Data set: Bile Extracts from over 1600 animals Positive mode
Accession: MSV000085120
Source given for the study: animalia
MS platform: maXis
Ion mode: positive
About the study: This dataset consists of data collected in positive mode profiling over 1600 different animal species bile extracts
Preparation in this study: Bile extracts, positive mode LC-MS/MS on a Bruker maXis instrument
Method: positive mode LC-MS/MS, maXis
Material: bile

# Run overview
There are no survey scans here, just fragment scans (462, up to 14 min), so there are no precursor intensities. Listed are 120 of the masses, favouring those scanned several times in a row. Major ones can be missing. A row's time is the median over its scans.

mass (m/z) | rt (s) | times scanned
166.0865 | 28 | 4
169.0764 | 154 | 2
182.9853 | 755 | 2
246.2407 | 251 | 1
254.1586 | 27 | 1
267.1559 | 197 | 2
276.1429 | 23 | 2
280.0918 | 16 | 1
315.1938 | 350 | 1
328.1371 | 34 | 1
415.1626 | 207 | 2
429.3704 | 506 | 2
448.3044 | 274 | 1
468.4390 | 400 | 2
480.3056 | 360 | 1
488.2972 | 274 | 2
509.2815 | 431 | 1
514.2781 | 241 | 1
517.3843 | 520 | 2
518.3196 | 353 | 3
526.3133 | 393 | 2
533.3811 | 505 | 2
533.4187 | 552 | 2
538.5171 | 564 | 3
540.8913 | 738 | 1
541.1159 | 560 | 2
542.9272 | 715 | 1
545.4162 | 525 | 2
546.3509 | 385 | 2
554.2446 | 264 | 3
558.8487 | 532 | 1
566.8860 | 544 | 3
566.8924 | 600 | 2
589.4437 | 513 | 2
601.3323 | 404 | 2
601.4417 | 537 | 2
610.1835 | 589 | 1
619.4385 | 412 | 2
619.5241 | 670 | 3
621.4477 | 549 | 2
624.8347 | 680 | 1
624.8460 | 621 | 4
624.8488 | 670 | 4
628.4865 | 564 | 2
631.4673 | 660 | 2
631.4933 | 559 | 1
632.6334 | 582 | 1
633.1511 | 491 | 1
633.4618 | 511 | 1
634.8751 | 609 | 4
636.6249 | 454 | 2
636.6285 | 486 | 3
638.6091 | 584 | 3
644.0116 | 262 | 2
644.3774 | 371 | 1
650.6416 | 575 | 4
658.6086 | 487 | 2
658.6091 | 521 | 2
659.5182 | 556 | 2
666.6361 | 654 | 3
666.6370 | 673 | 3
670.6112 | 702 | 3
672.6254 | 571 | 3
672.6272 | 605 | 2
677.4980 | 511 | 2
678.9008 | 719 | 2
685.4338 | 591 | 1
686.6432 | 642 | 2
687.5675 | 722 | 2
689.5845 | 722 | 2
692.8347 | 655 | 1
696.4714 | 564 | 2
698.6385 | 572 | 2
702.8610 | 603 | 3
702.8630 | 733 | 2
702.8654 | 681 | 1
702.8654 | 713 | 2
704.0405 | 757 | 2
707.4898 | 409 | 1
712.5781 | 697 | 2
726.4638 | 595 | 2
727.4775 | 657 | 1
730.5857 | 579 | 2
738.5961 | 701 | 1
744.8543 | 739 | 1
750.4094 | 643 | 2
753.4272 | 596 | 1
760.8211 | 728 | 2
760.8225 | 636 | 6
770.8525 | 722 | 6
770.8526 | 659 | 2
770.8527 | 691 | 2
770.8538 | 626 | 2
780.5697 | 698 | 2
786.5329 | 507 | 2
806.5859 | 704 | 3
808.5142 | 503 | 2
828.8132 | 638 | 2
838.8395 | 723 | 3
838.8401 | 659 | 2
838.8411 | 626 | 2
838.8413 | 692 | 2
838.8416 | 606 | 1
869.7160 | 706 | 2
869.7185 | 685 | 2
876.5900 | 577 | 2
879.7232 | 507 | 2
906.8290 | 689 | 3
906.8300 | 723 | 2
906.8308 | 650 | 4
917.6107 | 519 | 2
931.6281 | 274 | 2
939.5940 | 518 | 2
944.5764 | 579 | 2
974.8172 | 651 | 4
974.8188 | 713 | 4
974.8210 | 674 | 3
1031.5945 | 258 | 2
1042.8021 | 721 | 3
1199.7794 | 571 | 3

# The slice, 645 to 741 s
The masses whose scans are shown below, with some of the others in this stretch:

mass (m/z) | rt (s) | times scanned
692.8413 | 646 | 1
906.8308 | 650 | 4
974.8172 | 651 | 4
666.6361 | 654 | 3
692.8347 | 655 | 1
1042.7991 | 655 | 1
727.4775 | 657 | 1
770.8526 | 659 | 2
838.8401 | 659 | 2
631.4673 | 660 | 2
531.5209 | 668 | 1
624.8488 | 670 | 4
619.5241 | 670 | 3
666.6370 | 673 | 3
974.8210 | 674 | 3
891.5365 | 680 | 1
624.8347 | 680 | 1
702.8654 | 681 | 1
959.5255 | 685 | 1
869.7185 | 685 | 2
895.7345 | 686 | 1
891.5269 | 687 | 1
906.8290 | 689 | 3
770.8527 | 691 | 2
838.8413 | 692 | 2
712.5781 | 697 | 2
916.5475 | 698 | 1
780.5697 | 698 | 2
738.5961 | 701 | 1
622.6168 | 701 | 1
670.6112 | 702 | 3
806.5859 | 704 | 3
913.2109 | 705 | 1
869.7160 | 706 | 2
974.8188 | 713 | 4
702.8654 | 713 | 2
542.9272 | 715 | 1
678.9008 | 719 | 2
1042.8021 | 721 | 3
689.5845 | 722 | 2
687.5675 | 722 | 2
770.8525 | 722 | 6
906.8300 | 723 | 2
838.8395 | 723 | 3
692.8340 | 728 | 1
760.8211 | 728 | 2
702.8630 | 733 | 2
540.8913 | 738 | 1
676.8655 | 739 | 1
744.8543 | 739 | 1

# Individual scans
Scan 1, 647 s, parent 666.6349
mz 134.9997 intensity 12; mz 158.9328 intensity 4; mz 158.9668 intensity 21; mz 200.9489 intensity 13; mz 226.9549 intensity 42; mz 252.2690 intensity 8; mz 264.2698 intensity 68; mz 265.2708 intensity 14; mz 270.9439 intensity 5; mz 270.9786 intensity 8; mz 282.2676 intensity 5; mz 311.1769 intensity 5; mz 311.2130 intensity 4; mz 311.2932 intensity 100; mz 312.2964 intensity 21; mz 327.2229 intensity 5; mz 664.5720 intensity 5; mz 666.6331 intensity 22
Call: A weak lead: Cer 42:1;O3, C42H83NO4, [M+H]+.
Peaks: 666.6331 C42H84NO4+ (precursor); 311.2932 C20H39O2+; 264.2698 C18H34N+; 252.2690 C17H34N+

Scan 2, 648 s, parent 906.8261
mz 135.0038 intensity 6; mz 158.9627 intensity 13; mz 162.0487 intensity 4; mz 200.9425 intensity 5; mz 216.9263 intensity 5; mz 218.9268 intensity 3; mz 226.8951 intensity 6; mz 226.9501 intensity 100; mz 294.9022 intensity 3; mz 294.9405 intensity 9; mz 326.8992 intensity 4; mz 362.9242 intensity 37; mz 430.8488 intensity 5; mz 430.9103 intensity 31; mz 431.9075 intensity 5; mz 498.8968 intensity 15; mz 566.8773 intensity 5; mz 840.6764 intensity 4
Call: Reads as salt cluster ion.

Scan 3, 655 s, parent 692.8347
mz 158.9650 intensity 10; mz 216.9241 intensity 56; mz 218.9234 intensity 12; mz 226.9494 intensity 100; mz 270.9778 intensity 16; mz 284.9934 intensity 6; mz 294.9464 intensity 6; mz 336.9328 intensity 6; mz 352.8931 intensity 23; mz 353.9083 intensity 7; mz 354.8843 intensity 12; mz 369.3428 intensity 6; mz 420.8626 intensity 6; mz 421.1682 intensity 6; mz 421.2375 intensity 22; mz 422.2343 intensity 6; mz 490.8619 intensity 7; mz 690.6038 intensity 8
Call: Reads as inorganic or metal-containing ion. A better scan would help confirm this.

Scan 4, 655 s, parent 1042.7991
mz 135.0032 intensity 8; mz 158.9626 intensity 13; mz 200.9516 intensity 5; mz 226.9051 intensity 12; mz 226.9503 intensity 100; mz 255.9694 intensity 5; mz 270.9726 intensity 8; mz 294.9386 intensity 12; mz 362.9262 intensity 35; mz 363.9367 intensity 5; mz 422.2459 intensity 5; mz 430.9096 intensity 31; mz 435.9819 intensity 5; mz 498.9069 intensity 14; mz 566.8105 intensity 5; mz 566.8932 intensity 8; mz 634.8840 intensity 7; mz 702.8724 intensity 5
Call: Reads as salt cluster ion.

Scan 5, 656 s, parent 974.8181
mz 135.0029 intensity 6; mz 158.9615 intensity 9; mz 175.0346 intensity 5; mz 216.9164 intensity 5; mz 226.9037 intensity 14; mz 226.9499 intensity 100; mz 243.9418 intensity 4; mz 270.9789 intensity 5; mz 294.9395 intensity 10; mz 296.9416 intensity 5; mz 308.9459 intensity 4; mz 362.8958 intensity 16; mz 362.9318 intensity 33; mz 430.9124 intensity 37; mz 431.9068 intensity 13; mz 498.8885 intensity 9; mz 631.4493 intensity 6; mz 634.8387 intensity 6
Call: Ion formula probably C63H108NO6+. A better scan would help confirm this. Some main peaks are unassigned, so the spectrum may be mixed.

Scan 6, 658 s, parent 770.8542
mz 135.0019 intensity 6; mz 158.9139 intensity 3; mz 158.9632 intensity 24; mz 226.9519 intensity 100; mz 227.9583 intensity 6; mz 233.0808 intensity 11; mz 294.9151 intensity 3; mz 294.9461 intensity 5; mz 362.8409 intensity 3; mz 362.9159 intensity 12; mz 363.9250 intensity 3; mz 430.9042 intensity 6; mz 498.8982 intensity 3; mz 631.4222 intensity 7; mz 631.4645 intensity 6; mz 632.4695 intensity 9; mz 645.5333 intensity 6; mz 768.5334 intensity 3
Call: Reads as salt cluster ion. A better scan would help confirm this.

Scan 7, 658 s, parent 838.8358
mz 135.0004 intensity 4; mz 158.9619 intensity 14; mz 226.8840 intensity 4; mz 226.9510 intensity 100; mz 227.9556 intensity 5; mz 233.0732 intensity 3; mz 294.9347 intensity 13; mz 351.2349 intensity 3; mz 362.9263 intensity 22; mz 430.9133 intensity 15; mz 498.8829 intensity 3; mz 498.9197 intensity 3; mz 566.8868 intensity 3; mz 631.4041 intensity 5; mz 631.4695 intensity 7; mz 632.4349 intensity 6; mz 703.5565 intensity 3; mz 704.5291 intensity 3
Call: Reads as salt cluster ion.

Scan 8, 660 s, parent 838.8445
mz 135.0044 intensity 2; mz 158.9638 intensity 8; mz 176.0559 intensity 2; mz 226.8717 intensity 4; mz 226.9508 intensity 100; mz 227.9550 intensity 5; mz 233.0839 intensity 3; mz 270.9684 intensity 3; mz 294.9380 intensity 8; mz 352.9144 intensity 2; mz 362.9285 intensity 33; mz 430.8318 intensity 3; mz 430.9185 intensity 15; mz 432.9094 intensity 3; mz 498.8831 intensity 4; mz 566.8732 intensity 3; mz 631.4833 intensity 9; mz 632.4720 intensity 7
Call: Reads as salt cluster ion.

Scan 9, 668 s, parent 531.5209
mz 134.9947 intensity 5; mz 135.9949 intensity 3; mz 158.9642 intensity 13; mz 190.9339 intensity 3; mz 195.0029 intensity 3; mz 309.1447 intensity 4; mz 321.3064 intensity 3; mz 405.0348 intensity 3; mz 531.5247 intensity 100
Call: Ion formula probably C33H68N2NaO+. Another ion of the same compound would help confirm this.

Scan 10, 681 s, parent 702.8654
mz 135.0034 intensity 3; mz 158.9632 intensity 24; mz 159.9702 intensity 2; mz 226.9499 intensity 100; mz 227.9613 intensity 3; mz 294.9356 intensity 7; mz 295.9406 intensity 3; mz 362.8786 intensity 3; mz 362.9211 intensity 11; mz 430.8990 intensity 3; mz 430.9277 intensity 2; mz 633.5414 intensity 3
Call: Reads as salt cluster ion.

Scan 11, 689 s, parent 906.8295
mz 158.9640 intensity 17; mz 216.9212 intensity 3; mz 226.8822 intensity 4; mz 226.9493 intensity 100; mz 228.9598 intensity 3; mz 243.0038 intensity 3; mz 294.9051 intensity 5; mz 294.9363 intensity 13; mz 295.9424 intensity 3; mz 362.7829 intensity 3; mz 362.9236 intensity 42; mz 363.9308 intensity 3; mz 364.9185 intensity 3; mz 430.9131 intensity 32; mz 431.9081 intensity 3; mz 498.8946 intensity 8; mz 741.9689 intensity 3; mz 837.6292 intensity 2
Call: Reads as salt cluster ion. A better scan would help confirm this.

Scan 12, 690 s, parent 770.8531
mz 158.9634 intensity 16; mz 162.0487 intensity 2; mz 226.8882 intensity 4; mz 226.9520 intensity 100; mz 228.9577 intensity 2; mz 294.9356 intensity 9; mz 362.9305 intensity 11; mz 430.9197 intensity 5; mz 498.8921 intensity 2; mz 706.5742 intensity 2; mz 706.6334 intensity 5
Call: Reads as salt cluster ion.

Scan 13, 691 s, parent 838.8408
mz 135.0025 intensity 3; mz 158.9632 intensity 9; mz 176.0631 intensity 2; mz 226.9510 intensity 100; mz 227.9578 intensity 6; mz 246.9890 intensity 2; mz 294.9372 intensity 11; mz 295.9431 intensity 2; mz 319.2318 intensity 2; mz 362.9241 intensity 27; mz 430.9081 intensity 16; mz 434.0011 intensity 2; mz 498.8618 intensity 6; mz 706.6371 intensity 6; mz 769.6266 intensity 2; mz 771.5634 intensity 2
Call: Reads as salt cluster ion.

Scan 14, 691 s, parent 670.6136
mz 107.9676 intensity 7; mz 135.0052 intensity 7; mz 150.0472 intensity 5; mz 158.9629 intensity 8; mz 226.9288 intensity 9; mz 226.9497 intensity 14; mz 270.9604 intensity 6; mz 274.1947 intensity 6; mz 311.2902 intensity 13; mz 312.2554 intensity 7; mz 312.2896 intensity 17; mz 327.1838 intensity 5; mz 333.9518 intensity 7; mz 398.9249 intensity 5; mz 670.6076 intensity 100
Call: Ion formula probably C44H80NO3+. A better scan would help confirm this.

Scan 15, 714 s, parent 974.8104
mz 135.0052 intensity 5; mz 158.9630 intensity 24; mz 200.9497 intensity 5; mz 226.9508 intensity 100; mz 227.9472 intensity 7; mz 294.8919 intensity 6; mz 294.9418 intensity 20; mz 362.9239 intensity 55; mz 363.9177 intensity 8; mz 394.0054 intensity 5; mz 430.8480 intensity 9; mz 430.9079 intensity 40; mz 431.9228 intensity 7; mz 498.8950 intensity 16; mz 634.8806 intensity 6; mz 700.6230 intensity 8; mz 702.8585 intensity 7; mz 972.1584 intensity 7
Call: Reads as salt cluster ion.

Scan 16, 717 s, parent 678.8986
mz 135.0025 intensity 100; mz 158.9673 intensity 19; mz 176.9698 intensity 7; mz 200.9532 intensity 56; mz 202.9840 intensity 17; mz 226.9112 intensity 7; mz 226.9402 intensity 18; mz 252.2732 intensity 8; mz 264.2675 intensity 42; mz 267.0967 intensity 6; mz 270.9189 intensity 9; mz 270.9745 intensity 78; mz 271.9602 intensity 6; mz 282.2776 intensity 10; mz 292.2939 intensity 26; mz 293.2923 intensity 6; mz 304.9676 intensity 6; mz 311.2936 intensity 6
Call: Reads as inorganic or metal-containing ion. A better scan would help confirm this.

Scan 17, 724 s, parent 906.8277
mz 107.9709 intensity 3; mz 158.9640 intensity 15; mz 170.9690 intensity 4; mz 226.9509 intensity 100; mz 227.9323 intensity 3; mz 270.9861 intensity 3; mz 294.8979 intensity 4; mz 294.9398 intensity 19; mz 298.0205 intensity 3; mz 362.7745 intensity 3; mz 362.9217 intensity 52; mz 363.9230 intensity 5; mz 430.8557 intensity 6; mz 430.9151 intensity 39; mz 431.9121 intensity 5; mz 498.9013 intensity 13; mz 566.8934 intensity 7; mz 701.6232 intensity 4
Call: Reads as salt cluster ion.

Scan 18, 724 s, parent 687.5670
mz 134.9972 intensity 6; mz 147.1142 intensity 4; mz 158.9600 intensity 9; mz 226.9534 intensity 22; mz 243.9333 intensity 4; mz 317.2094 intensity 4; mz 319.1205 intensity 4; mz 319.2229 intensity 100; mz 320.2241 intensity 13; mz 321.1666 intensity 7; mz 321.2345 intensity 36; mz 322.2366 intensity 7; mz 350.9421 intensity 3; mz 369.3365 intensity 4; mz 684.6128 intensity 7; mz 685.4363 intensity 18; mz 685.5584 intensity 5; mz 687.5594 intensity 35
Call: Probably CE 18:2;O, C45H76O3, as [M+Na]+. A better scan would help confirm this.
Peaks: 687.5594 C45H76NaO3+ (precursor); 369.3365 C23H45O3+; 319.2229 C18H32NaO3+

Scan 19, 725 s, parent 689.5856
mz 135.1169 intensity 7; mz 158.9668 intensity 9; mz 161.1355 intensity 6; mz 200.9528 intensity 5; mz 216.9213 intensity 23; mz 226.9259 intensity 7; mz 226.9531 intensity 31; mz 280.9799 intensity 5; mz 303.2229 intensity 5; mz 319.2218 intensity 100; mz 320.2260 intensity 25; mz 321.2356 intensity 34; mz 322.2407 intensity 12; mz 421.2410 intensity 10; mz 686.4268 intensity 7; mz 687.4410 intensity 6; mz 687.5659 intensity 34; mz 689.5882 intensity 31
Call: Ion formula probably C45H78NaO3+. A better scan would help confirm this.

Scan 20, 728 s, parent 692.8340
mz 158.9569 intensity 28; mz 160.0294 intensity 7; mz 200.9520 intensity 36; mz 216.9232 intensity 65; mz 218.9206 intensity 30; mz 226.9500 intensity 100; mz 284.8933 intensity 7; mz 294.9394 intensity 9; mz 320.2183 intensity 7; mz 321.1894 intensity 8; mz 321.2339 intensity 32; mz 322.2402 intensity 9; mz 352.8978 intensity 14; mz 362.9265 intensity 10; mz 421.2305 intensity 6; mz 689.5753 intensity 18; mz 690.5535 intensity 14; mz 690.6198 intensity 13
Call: Reads as inorganic or metal-containing ion. A better scan would help confirm this.

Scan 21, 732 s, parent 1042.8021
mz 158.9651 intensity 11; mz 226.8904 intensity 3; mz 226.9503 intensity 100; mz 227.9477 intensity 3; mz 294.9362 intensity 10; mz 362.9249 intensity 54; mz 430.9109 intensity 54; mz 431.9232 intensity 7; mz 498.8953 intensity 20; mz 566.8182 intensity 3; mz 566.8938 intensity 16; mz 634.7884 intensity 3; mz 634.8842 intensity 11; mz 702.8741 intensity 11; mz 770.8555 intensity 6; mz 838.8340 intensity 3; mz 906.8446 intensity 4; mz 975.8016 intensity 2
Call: Reads as salt cluster ion.

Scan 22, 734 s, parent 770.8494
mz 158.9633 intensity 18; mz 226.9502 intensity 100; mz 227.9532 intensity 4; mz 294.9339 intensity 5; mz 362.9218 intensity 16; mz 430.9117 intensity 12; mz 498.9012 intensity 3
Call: Reads as salt cluster ion. A better scan would help confirm this.

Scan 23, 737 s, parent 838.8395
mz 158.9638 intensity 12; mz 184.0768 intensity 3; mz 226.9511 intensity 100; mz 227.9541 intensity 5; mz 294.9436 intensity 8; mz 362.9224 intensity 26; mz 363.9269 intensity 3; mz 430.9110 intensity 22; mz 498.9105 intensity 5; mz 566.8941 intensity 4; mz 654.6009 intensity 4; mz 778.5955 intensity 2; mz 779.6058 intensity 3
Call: Reads as salt cluster ion.

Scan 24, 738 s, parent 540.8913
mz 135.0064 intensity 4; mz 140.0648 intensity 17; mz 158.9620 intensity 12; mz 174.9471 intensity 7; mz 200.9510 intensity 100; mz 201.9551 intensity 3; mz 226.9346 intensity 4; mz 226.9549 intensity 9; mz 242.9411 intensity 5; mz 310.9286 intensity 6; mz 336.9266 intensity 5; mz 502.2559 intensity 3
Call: Reads as inorganic or metal-containing ion.

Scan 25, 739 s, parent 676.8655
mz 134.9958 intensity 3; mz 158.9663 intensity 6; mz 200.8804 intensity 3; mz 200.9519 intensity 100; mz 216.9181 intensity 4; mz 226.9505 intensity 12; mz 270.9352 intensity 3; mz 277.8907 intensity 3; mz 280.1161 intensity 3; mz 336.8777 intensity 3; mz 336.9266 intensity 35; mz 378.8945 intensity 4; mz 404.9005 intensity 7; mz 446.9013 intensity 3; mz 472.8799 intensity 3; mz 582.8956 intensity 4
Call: Reads as inorganic or metal-containing ion.

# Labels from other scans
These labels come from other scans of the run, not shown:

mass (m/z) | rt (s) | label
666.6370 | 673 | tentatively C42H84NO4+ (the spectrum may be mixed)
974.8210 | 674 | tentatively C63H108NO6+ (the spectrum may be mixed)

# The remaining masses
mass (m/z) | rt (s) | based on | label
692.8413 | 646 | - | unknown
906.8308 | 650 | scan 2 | probably a salt cluster ion
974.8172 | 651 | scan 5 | tentatively C63H108NO6+ (the spectrum may be mixed)
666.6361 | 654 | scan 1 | tentatively Cer 42:1;O3, C42H83NO4 [M+H]+
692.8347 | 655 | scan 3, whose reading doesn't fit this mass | unknown
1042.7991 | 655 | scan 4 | probably a salt cluster ion
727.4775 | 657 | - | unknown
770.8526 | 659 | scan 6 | probably a salt cluster ion
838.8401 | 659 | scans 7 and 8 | probably a salt cluster ion
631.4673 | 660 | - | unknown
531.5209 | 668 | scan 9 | tentatively C33H68N2NaO+
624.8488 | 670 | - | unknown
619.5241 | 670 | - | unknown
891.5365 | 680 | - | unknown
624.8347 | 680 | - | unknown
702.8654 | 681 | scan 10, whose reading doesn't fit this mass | unknown
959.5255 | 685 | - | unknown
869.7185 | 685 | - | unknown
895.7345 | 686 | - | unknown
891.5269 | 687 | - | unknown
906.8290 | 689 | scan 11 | probably a salt cluster ion
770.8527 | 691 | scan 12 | probably a salt cluster ion
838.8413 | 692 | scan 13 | probably a salt cluster ion
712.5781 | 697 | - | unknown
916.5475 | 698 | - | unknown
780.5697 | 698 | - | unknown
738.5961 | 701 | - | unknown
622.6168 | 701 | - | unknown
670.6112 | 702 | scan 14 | tentatively C44H80NO3+
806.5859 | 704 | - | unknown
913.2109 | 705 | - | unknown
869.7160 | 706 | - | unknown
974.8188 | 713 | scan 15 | probably a salt cluster ion
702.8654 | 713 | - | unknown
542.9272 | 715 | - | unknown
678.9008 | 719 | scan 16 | probably an inorganic or metal-containing ion
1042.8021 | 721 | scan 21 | probably a salt cluster ion
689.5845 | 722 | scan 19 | tentatively C45H78NaO3+
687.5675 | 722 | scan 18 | likely CE 18:2;O, C45H76O3 [M+Na]+
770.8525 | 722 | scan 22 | probably a salt cluster ion
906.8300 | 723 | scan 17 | probably a salt cluster ion
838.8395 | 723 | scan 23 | probably a salt cluster ion
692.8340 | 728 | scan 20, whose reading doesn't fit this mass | unknown
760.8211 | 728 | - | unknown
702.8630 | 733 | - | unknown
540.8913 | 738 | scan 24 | probably an inorganic or metal-containing ion
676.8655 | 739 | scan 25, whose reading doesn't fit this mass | unknown
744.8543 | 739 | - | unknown